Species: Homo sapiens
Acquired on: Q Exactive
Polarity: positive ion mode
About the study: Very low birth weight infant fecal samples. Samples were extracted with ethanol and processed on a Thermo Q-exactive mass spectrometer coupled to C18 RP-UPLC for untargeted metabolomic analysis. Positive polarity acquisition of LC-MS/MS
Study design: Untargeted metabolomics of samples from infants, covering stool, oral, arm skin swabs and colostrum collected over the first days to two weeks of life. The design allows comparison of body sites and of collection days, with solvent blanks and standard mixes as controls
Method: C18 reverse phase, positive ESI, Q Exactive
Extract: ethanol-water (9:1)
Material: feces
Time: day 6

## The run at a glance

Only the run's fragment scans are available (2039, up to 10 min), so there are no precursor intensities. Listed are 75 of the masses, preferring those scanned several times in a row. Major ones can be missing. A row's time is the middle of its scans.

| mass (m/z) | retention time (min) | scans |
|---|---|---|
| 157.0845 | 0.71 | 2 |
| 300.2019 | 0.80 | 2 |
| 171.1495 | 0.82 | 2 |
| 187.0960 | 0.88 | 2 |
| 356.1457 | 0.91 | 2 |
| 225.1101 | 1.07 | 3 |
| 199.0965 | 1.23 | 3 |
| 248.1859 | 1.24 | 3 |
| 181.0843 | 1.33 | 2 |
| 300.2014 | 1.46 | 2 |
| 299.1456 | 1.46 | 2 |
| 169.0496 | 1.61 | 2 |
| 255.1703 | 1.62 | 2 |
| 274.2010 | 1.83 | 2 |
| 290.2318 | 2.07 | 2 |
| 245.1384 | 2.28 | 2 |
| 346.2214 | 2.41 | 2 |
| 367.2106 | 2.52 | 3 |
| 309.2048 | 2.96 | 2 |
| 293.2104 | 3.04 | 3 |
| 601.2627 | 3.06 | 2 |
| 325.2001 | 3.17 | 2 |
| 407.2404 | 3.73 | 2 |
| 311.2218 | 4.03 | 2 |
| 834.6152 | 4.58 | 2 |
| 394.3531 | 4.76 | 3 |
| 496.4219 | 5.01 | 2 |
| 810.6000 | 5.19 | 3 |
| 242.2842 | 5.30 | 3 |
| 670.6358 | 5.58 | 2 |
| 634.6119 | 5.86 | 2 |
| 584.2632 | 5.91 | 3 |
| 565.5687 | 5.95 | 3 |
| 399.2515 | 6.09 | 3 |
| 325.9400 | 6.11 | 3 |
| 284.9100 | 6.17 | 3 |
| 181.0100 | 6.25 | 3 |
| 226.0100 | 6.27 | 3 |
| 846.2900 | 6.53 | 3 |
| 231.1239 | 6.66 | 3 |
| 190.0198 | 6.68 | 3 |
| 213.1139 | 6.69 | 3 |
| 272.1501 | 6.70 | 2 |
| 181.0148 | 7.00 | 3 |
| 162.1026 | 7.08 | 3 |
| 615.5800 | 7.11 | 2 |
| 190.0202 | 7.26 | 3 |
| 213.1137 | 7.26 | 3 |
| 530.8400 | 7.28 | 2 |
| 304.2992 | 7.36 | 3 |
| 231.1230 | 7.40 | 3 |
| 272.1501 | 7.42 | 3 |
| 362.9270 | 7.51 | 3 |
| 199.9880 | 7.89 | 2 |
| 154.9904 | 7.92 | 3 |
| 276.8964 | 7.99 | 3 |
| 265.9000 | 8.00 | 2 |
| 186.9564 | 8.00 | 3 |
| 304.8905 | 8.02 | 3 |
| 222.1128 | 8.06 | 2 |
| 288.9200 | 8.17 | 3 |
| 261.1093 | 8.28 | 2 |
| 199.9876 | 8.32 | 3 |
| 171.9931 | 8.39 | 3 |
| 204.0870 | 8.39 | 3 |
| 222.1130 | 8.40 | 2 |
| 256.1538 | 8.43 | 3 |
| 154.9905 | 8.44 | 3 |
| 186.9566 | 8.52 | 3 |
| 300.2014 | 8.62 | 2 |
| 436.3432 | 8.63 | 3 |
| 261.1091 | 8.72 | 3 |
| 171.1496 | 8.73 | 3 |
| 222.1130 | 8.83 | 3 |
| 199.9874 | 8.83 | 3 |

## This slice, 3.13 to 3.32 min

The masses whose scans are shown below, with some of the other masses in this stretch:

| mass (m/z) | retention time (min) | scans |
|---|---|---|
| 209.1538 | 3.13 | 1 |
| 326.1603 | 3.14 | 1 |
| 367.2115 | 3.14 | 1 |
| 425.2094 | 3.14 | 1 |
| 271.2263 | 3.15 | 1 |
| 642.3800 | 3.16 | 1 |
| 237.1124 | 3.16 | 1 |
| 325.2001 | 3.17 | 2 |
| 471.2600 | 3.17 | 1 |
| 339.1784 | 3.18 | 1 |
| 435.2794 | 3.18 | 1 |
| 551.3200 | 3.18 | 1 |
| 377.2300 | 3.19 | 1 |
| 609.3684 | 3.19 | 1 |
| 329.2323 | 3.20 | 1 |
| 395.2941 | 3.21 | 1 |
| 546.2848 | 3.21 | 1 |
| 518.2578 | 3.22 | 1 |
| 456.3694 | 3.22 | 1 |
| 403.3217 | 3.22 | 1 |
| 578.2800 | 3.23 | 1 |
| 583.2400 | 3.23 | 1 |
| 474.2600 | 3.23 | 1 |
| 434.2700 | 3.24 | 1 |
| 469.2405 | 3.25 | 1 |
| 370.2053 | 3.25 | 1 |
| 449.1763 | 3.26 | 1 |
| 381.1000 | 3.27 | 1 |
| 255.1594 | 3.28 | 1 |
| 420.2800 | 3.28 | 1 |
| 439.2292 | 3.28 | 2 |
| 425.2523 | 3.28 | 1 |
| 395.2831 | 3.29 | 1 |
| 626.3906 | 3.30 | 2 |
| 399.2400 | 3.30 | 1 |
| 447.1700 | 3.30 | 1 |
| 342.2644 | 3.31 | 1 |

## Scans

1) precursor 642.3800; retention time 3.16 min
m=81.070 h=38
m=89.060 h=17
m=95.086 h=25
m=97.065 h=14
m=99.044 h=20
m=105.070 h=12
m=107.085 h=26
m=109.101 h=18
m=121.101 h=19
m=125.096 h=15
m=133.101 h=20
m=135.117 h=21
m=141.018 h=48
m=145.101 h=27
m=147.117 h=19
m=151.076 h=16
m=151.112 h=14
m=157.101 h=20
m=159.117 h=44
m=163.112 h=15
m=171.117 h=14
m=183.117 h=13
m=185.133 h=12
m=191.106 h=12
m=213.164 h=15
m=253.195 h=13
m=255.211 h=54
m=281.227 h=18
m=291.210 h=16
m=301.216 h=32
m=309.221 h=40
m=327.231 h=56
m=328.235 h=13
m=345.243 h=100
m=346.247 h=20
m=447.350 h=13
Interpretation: Low-mass fragments fit 171.117 C13H15+, 159.117 C12H15+, 157.101 C12H13+, 151.112 C10H15O+, 147.117 C11H15+, 145.101 C11H13+, 135.117 C10H15+, 133.101 C10H13+, 121.101 C9H13+, 109.101 C8H13+, 107.085 C8H11+, 105.070 C8H9+, 95.086 C7H11+, 89.060 C4H9O2+, 81.070 C6H9+. Candidate ion formulas, none certain: C40H52NO6+ 0.18.

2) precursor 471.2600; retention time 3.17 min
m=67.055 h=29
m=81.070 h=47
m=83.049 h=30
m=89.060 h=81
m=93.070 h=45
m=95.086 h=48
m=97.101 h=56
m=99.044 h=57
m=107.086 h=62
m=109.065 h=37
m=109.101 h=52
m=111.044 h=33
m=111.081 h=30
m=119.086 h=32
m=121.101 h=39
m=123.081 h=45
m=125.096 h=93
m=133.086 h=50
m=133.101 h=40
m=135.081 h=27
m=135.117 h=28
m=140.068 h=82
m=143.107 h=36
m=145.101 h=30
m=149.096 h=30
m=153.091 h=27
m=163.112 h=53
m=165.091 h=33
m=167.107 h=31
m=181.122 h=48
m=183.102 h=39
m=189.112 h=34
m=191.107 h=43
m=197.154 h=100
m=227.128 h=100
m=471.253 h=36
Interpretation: Ion formula probably C24H39O9+. This scan alone may not settle the call. Estimated probability 0.84.
Peaks:
  227.128 = C12H19O4+
  197.154 = C12H21O2+
  191.107 = C12H15O2+
  189.112 = C9H17O4+
  183.102 = C10H15O3+
  181.122 = C11H17O2+
  167.107 = C10H15O2+
  165.091 = C10H13O2+
  163.112 = C11H15O+
  153.091 = C9H13O2+
  149.096 = C10H13O+
  145.101 = C11H13+
  143.107 = C8H15O2+
  135.117 = C10H15+
  135.081 = C9H11O+
  133.101 = C10H13+
  133.086 = C6H13O3+
  125.096 = C8H13O+
  123.081 = C8H11O+
  121.101 = C9H13+
  119.086 = C9H11+
  111.081 = C7H11O+
  111.044 = C6H7O2+
  109.101 = C8H13+
  109.065 = C7H9O+
  107.086 = C8H11+
  99.044 = C5H7O2+
  97.101 = C7H13+
  95.086 = C7H11+
  93.070 = C7H9+
  89.060 = C4H9O2+
  83.049 = C5H7O+
  81.070 = C6H9+
  67.055 = C5H7+

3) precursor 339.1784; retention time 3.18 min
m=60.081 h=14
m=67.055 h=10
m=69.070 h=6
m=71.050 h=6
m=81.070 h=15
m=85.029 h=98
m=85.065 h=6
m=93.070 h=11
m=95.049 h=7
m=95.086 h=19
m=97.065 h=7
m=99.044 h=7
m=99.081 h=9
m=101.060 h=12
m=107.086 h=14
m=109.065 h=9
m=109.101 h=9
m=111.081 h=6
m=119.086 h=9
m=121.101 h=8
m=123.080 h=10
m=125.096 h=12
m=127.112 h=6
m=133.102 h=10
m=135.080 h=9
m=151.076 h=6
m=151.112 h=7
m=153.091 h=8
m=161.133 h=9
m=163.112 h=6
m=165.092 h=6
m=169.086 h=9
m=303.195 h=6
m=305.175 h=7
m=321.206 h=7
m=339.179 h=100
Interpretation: Likely formula C16H28O6 ([M+Na]+, ion C16H28NaO6+). This ion alone may not settle the call. Estimated probability 0.85.
Peaks:
  339.179 = precursor
  169.086 = C9H13O3+
  165.092 = C10H13O2+
  163.112 = C11H15O+
  161.133 = C12H17+
  153.091 = C9H13O2+
  151.112 = C10H15O+
  151.076 = C9H11O2+
  135.080 = C9H11O+
  133.102 = C10H13+
  127.112 = C8H15O+
  125.096 = C8H13O+
  123.080 = C8H11O+
  121.101 = C9H13+
  119.086 = C9H11+
  111.081 = C7H11O+
  109.101 = C8H13+
  109.065 = C7H9O+
  107.086 = C8H11+
  101.060 = C5H9O2+
  99.081 = C6H11O+
  99.044 = C5H7O2+
  97.065 = C6H9O+
  95.086 = C7H11+
  95.049 = C6H7O+
  93.070 = C7H9+
  85.065 = C5H9O+
  85.029 = C4H5O2+
  81.070 = C6H9+
  71.050 = C4H7O+
  69.070 = C5H9+
  67.055 = C5H7+

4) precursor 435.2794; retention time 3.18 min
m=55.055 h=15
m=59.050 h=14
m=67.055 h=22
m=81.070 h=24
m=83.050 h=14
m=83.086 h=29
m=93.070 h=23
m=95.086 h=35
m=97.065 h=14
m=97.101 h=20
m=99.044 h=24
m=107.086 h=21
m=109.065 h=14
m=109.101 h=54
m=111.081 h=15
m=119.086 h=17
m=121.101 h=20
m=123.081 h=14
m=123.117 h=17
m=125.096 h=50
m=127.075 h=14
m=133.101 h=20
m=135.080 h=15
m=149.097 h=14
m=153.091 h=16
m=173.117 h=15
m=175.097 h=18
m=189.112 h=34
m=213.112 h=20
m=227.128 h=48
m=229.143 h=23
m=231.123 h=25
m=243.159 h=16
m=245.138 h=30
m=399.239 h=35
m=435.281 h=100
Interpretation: Low-mass fragments fit 149.097 C10H13O+, 133.101 C10H13+, 123.117 C9H15+, 123.081 C8H11O+, 121.101 C9H13+, 119.086 C9H11+, 109.101 C8H13+, 107.086 C8H11+, 97.101 C7H13+, 95.086 C7H11+, 93.070 C7H9+, 83.086 C6H11+, 83.050 C5H7O+, 81.070 C6H9+, 67.055 C5H7+, 59.050 C3H7O+, 55.055 C4H7+.

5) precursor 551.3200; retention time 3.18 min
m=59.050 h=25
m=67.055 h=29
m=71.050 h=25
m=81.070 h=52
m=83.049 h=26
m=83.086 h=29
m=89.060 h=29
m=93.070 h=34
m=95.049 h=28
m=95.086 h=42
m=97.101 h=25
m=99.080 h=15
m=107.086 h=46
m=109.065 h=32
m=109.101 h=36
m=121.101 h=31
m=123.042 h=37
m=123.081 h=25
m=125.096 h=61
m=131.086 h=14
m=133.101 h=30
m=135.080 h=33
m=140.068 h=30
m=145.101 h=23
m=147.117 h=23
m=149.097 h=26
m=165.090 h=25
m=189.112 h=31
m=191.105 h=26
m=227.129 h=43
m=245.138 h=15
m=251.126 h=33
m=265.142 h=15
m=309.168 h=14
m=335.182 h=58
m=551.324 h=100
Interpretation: Low-mass fragments fit 149.097 C10H13O+, 147.117 C11H15+, 145.101 C11H13+, 133.101 C10H13+, 131.086 C10H11+, 121.101 C9H13+, 109.101 C8H13+, 107.086 C8H11+, 97.101 C7H13+, 95.086 C7H11+, 93.070 C7H9+, 89.060 C4H9O2+, 83.086 C6H11+, 83.049 C5H7O+, 81.070 C6H9+, 71.050 C4H7O+, 67.055 C5H7+, 59.050 C3H7O+.

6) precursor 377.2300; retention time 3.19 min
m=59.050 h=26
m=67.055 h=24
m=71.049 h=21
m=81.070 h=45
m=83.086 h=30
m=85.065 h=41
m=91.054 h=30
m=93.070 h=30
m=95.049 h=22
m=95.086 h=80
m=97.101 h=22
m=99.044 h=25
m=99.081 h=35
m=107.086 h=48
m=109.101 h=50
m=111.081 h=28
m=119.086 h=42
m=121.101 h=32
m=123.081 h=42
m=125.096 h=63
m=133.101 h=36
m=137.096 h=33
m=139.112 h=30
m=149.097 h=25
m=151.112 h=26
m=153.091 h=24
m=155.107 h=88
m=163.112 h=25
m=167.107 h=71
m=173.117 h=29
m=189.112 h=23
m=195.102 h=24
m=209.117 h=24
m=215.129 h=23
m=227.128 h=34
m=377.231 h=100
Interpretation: Ion formula probably C22H33O5+. This scan alone may not settle the call. Estimated probability 0.72.
Peaks:
  377.231 = precursor
  227.128 = C12H19O4+
  215.129 = C11H19O4+
  209.117 = C12H17O3+
  195.102 = C11H15O3+
  189.112 = C9H17O4+
  173.117 = C9H17O3+
  167.107 = C10H15O2+
  163.112 = C11H15O+
  155.107 = C9H15O2+
  153.091 = C9H13O2+
  151.112 = C10H15O+
  149.097 = C10H13O+
  139.112 = C9H15O+
  137.096 = C9H13O+
  133.101 = C10H13+
  125.096 = C8H13O+
  123.081 = C8H11O+
  121.101 = C9H13+
  119.086 = C9H11+
  111.081 = C7H11O+
  109.101 = C8H13+
  107.086 = C8H11+
  99.081 = C6H11O+
  99.044 = C5H7O2+
  97.101 = C7H13+
  95.086 = C7H11+
  95.049 = C6H7O+
  93.070 = C7H9+
  91.054 = C7H7+
  85.065 = C5H9O+
  83.086 = C6H11+
  81.070 = C6H9+
  71.049 = C4H7O+
  67.055 = C5H7+
  59.050 = C3H7O+

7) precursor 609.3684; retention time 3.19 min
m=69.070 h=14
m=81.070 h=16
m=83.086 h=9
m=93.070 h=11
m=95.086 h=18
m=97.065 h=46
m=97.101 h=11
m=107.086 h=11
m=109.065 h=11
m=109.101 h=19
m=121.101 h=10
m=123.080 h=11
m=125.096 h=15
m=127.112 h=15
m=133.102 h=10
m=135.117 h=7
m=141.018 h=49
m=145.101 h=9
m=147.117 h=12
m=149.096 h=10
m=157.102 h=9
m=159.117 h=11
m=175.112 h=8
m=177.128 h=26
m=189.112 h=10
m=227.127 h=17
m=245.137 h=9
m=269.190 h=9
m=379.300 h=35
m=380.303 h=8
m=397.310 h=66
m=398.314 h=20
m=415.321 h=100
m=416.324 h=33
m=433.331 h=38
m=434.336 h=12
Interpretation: Low-mass fragments fit 159.117 C12H15+, 157.102 C12H13+, 147.117 C11H15+, 145.101 C11H13+, 135.117 C10H15+, 133.102 C10H13+, 121.101 C9H13+, 109.101 C8H13+, 107.086 C8H11+, 97.101 C7H13+, 95.086 C7H11+, 93.070 C7H9+, 83.086 C6H11+, 81.070 C6H9+, 69.070 C5H9+.

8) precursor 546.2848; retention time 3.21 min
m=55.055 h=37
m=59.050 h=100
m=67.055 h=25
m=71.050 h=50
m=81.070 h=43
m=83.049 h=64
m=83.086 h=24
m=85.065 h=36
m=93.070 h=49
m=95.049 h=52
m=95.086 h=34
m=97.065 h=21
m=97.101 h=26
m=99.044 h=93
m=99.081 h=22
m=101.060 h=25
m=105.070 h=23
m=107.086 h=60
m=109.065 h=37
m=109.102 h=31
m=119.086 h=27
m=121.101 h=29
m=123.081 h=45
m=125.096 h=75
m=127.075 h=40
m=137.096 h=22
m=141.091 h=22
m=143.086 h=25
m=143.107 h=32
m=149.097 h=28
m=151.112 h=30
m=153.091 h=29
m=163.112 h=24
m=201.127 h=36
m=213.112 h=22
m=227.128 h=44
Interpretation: Low-mass fragments fit 149.097 C10H13O+, 143.107 C8H15O2+, 143.086 C11H11+, 121.101 C9H13+, 119.086 C9H11+, 109.102 C8H13+, 109.065 C7H9O+, 107.086 C8H11+, 105.070 C8H9+, 97.101 C7H13+, 97.065 C6H9O+, 95.086 C7H11+, 93.070 C7H9+, 83.086 C6H11+, 83.049 C5H7O+, 81.070 C6H9+, 71.050 C4H7O+, 67.055 C5H7+, 59.050 C3H7O+, 55.055 C4H7+. Candidate ion formulas, none certain: C33H40NO6+ 0.34; C26H45NO9P+ 0.12.

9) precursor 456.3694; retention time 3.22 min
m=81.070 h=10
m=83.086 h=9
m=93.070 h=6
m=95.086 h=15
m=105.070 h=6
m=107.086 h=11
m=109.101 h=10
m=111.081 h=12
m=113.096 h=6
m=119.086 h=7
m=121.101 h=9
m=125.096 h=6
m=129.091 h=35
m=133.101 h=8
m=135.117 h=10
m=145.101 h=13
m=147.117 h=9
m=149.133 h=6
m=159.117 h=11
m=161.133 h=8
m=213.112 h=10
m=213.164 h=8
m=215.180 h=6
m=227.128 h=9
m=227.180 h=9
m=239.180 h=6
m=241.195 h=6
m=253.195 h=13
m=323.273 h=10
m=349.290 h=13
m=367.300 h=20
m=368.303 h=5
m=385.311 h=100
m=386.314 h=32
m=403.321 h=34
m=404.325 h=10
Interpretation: Tentatively CC(O)C(O)CCC(C)C1CCC2C3C(O)CC4CC(O)CCC4(C)C3CC(O)C12C or a related isomer (C26H46O5, [M+NH4]+). Estimated probability 0.52. Class: Steroids and steroid derivatives.
Chance of each structure for C26H46O5 [M+NH4]+:
  CC(O)C(O)CCC(C)C1CCC2C3C(O)CC4CC(O)CCC4(C)C3CC(O)C12C: 0.22
  CC(CCC(O)CCO)C1CCC2C3C(O)CC4CC(O)CCC4(C)C3CC(O)C12C: 0.13
  something else: 0.65
Peaks:
  403.321 = C26H43O3+ (loss of 2 H2O + NH3)
  385.311 = C26H41O2+
  367.300 = C26H39O+
  323.273 = C24H35+
  241.195 = C18H25+
  239.180 = C18H23+
  227.180 = C17H23+
  227.128 = C12H19O4+
  215.180 = C16H23+
  213.164 = C16H21+
  213.112 = C11H17O4+
  161.133 = C12H17+
  159.117 = C12H15+
  149.133 = C11H17+
  147.117 = C11H15+
  145.101 = C11H13+
  135.117 = C10H15+
  133.101 = C10H13+
  129.091 = C7H13O2+
  125.096 = C8H13O+
  121.101 = C9H13+
  119.086 = C9H11+
  113.096 = C7H13O+
  111.081 = C7H11O+
  109.101 = C8H13+
  107.086 = C8H11+
  105.070 = C8H9+
  95.086 = C7H11+
  93.070 = C7H9+
  83.086 = C6H11+
  81.070 = C6H9+

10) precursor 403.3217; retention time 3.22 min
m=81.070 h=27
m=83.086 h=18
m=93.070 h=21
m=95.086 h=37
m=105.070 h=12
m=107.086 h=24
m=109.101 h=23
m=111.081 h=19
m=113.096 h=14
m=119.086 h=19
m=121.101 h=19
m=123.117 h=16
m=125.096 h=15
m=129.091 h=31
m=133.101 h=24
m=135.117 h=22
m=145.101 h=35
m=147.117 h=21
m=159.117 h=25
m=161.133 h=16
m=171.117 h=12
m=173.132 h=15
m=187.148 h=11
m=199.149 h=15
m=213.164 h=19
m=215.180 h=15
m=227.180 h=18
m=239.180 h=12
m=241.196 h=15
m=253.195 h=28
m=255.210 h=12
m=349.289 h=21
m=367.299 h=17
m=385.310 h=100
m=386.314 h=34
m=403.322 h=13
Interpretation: Elutes with scan 9, and the two masses fit one molecule, C26H46O5, as [M+NH4]+ there and [M+H-2H2O]+ here. The ion is then C26H43O3+.
Peaks:
  403.322 = precursor
  385.310 = C26H41O2+ (loss of H2O)
  367.299 = C26H39O+ (loss of 2 H2O)
  349.289 = C26H37+ (loss of 3 H2O)
  255.210 = C19H27+
  241.196 = C18H25+
  227.180 = C17H23+
  215.180 = C16H23+
  213.164 = C16H21+
  199.149 = C15H19+
  187.148 = C14H19+
  173.132 = C13H17+
  171.117 = C13H15+
  161.133 = C12H17+
  159.117 = C12H15+
  147.117 = C11H15+
  145.101 = C11H13+
  135.117 = C10H15+
  133.101 = C10H13+
  129.091 = C7H13O2+
  125.096 = C8H13O+
  123.117 = C9H15+
  121.101 = C9H13+
  119.086 = C9H11+
  113.096 = C7H13O+
  111.081 = C7H11O+
  109.101 = C8H13+
  107.086 = C8H11+
  105.070 = C8H9+
  95.086 = C7H11+
  93.070 = C7H9+
  83.086 = C6H11+
  81.070 = C6H9+

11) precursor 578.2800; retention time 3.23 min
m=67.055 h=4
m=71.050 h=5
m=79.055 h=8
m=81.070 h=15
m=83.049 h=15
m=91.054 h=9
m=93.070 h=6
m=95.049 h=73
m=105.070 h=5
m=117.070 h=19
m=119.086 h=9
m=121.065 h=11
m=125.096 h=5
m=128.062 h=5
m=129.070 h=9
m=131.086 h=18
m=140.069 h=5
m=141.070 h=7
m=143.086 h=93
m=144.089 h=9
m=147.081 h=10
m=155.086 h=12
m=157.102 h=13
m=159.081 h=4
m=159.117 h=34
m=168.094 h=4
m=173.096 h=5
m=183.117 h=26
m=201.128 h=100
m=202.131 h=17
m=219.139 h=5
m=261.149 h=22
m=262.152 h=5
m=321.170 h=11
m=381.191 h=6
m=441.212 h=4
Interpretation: Likely formula C26H40O13 ([M+NH4]+, ion C26H44NO13+). Estimated probability 0.88.
Peaks:
  441.212 = C22H33O9+
  381.191 = C20H29O7+
  321.170 = C18H25O5+
  261.149 = C16H21O3+
  219.139 = C14H19O2+
  201.128 = C14H17O+
  183.117 = C14H15+
  173.096 = C12H13O+
  159.117 = C12H15+
  159.081 = C11H11O+
  157.102 = C12H13+
  155.086 = C12H11+
  147.081 = C10H11O+
  143.086 = C11H11+
  141.070 = C11H9+
  131.086 = C10H11+
  129.070 = C10H9+
  125.096 = C8H13O+
  121.065 = C8H9O+
  119.086 = C9H11+
  117.070 = C9H9+
  105.070 = C8H9+
  95.049 = C6H7O+
  93.070 = C7H9+
  91.054 = C7H7+
  83.049 = C5H7O+
  81.070 = C6H9+
  79.055 = C6H7+
  71.050 = C4H7O+
  67.055 = C5H7+

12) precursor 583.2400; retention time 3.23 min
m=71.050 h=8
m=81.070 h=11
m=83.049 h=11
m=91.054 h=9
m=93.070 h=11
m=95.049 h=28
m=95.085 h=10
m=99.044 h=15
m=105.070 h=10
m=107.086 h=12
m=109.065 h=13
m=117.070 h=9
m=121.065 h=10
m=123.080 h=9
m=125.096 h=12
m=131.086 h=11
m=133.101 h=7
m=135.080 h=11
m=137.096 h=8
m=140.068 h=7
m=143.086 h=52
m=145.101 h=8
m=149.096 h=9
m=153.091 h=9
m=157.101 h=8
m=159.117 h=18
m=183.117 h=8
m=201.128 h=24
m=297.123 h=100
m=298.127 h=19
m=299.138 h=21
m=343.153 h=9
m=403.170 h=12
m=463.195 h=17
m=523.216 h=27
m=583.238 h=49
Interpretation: Elutes with scan 11, and the two masses fit one molecule, C26H40O13, as [M+NH4]+ there and [M+Na]+ here. So this ion is probably C26H40NaO13+.
Peaks:
  583.238 = precursor
  523.216 = C24H36NaO11+ (loss of C2H4O2)
  343.153 = C18H24NaO5+
  201.128 = C14H17O+
  183.117 = C14H15+
  159.117 = C12H15+
  157.101 = C12H13+
  153.091 = C9H13O2+
  149.096 = C10H13O+
  145.101 = C11H13+
  143.086 = C11H11+
  137.096 = C9H13O+
  135.080 = C9H11O+
  133.101 = C10H13+
  131.086 = C10H11+
  125.096 = C8H13O+
  123.080 = C8H11O+
  121.065 = C8H9O+
  117.070 = C9H9+
  109.065 = C7H9O+
  107.086 = C8H11+
  105.070 = C8H9+
  99.044 = C5H7O2+
  95.085 = C7H11+
  95.049 = C6H7O+
  93.070 = C7H9+
  91.054 = C7H7+
  83.049 = C5H7O+
  81.070 = C6H9+
  71.050 = C4H7O+

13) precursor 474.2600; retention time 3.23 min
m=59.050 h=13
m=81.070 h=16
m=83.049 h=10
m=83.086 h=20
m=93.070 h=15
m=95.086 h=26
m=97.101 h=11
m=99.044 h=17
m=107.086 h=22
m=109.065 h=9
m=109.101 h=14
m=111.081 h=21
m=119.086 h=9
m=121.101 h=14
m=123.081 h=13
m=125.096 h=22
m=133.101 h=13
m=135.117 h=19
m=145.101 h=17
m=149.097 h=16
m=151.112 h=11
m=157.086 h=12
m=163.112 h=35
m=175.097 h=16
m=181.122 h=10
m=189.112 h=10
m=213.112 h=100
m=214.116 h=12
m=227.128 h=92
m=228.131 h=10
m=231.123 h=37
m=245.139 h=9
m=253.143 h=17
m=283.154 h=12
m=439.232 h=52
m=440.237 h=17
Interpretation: Ion formula probably C21H42NNaO7P+. This spectrum alone may not be enough to confirm it. Estimated probability 0.70.
Peaks:
  253.143 = C14H21O4+
  227.128 = C12H19O4+
  213.112 = C11H17O4+
  189.112 = C9H17O4+
  181.122 = C11H17O2+
  175.097 = C8H15O4+
  163.112 = C11H15O+
  157.086 = C8H13O3+
  151.112 = C10H15O+
  149.097 = C10H13O+
  145.101 = C11H13+
  135.117 = C10H15+
  133.101 = C10H13+
  125.096 = C8H13O+
  123.081 = C8H11O+
  121.101 = C9H13+
  119.086 = C9H11+
  111.081 = C7H11O+
  109.101 = C8H13+
  109.065 = C7H9O+
  107.086 = C8H11+
  99.044 = C5H7O2+
  97.101 = C7H13+
  95.086 = C7H11+
  93.070 = C7H9+
  83.086 = C6H11+
  83.049 = C5H7O+
  81.070 = C6H9+
  59.050 = C3H7O+

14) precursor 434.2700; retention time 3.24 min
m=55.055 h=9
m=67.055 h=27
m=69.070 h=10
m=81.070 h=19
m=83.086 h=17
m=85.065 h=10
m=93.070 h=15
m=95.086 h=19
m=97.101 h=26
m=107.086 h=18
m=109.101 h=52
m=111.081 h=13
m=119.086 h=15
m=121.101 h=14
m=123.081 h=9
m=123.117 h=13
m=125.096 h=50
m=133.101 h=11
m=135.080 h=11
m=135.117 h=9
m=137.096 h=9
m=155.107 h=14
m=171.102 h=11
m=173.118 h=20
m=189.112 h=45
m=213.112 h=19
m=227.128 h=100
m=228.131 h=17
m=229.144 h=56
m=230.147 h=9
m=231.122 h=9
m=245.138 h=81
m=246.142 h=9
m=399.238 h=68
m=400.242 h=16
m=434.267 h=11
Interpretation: Low-mass fragments fit 173.118 C9H17O3+, 135.117 C10H15+, 133.101 C10H13+, 123.117 C9H15+, 121.101 C9H13+, 119.086 C9H11+, 109.101 C8H13+, 107.086 C8H11+, 97.101 C7H13+, 95.086 C7H11+, 93.070 C7H9+, 83.086 C6H11+, 81.070 C6H9+, 69.070 C5H9+, 67.055 C5H7+, 55.055 C4H7+.

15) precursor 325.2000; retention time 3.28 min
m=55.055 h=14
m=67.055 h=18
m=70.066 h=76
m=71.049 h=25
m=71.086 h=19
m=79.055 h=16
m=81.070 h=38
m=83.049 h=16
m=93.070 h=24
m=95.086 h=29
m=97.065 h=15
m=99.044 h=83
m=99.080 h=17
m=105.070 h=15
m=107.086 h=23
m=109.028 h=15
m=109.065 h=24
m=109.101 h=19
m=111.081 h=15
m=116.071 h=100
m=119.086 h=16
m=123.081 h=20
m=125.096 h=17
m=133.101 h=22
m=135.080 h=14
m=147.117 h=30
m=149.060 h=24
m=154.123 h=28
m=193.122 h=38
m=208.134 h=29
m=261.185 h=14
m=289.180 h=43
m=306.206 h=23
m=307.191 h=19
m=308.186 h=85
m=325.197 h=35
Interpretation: Mass differences fit H2O to 307.191, 2 H2O to 289.180, CH2O2 + H2O to 261.185. Low-mass fragments fit 147.117 C11H15+, 133.101 C10H13+, 119.086 C9H11+, 116.071 C5H10NO2+, 109.101 C8H13+, 107.086 C8H11+, 105.070 C8H9+, 95.086 C7H11+, 93.070 C7H9+, 81.070 C6H9+, 79.055 C6H7+, 71.086 C5H11+, 71.049 C4H7O+, 70.066 C4H8N+, 67.055 C5H7+, 55.055 C4H7+.

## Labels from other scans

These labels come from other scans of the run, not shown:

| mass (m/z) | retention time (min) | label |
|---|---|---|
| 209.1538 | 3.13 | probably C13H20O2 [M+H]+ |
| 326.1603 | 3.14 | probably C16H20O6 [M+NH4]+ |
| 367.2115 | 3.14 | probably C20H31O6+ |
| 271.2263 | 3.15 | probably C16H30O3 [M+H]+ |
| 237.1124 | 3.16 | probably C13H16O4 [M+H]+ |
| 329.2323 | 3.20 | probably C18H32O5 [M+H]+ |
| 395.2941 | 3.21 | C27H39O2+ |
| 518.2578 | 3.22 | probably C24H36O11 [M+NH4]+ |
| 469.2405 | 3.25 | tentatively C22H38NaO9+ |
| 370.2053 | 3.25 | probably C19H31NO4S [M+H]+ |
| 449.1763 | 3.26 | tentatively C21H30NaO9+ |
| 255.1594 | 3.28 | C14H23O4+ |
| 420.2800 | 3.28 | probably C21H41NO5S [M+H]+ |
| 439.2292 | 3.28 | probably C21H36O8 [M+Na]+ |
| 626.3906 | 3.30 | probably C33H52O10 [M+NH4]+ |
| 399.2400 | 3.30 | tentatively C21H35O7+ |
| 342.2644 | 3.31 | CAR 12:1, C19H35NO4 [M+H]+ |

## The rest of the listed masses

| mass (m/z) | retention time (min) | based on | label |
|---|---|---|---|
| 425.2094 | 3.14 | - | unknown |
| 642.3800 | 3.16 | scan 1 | unknown |
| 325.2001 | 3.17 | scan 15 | unknown |
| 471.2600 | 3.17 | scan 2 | tentatively C24H39O9+ |
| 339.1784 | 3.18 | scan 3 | probably C16H28O6 [M+Na]+ |
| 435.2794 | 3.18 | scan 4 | unknown |
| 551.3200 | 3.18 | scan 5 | unknown |
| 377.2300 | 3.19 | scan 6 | tentatively C22H33O5+ |
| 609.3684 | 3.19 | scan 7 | unknown |
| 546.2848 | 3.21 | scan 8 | unknown |
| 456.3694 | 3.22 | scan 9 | tentatively CC(O)C(O)CCC(C)C1CCC2C3C(O)CC4CC(O)CCC4(C)C3CC(O)C12C or an isomer, C26H46O5 [M+NH4]+ |
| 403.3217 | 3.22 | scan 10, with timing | probably [M+H-2H2O]+ of the molecule that gives 456.3694 (C26H46O5) |
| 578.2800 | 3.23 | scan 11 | probably C26H40O13 [M+NH4]+ |
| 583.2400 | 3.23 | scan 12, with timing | probably [M+Na]+ of the molecule that gives 578.2800 (C26H40O13) |
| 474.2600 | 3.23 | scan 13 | tentatively C21H42NNaO7P+ |
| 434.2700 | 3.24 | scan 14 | unknown |
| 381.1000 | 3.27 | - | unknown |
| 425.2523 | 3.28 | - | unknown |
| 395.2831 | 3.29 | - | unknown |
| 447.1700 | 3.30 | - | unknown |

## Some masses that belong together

- At 3.22 min, 2 masses probably come from one molecule, tentatively CC(O)C(O)CCC(C)C1CCC2C3C(O)CC4CC(O)CCC4(C)C3CC(O)C12C or an isomer (C26H46O5): 456.3694 [M+NH4]+ and 403.3217 [M+H-2H2O]+.
- At 3.23 min, 2 masses probably come from one molecule, C26H40O13: 578.2800 [M+NH4]+ and 583.2400 [M+Na]+.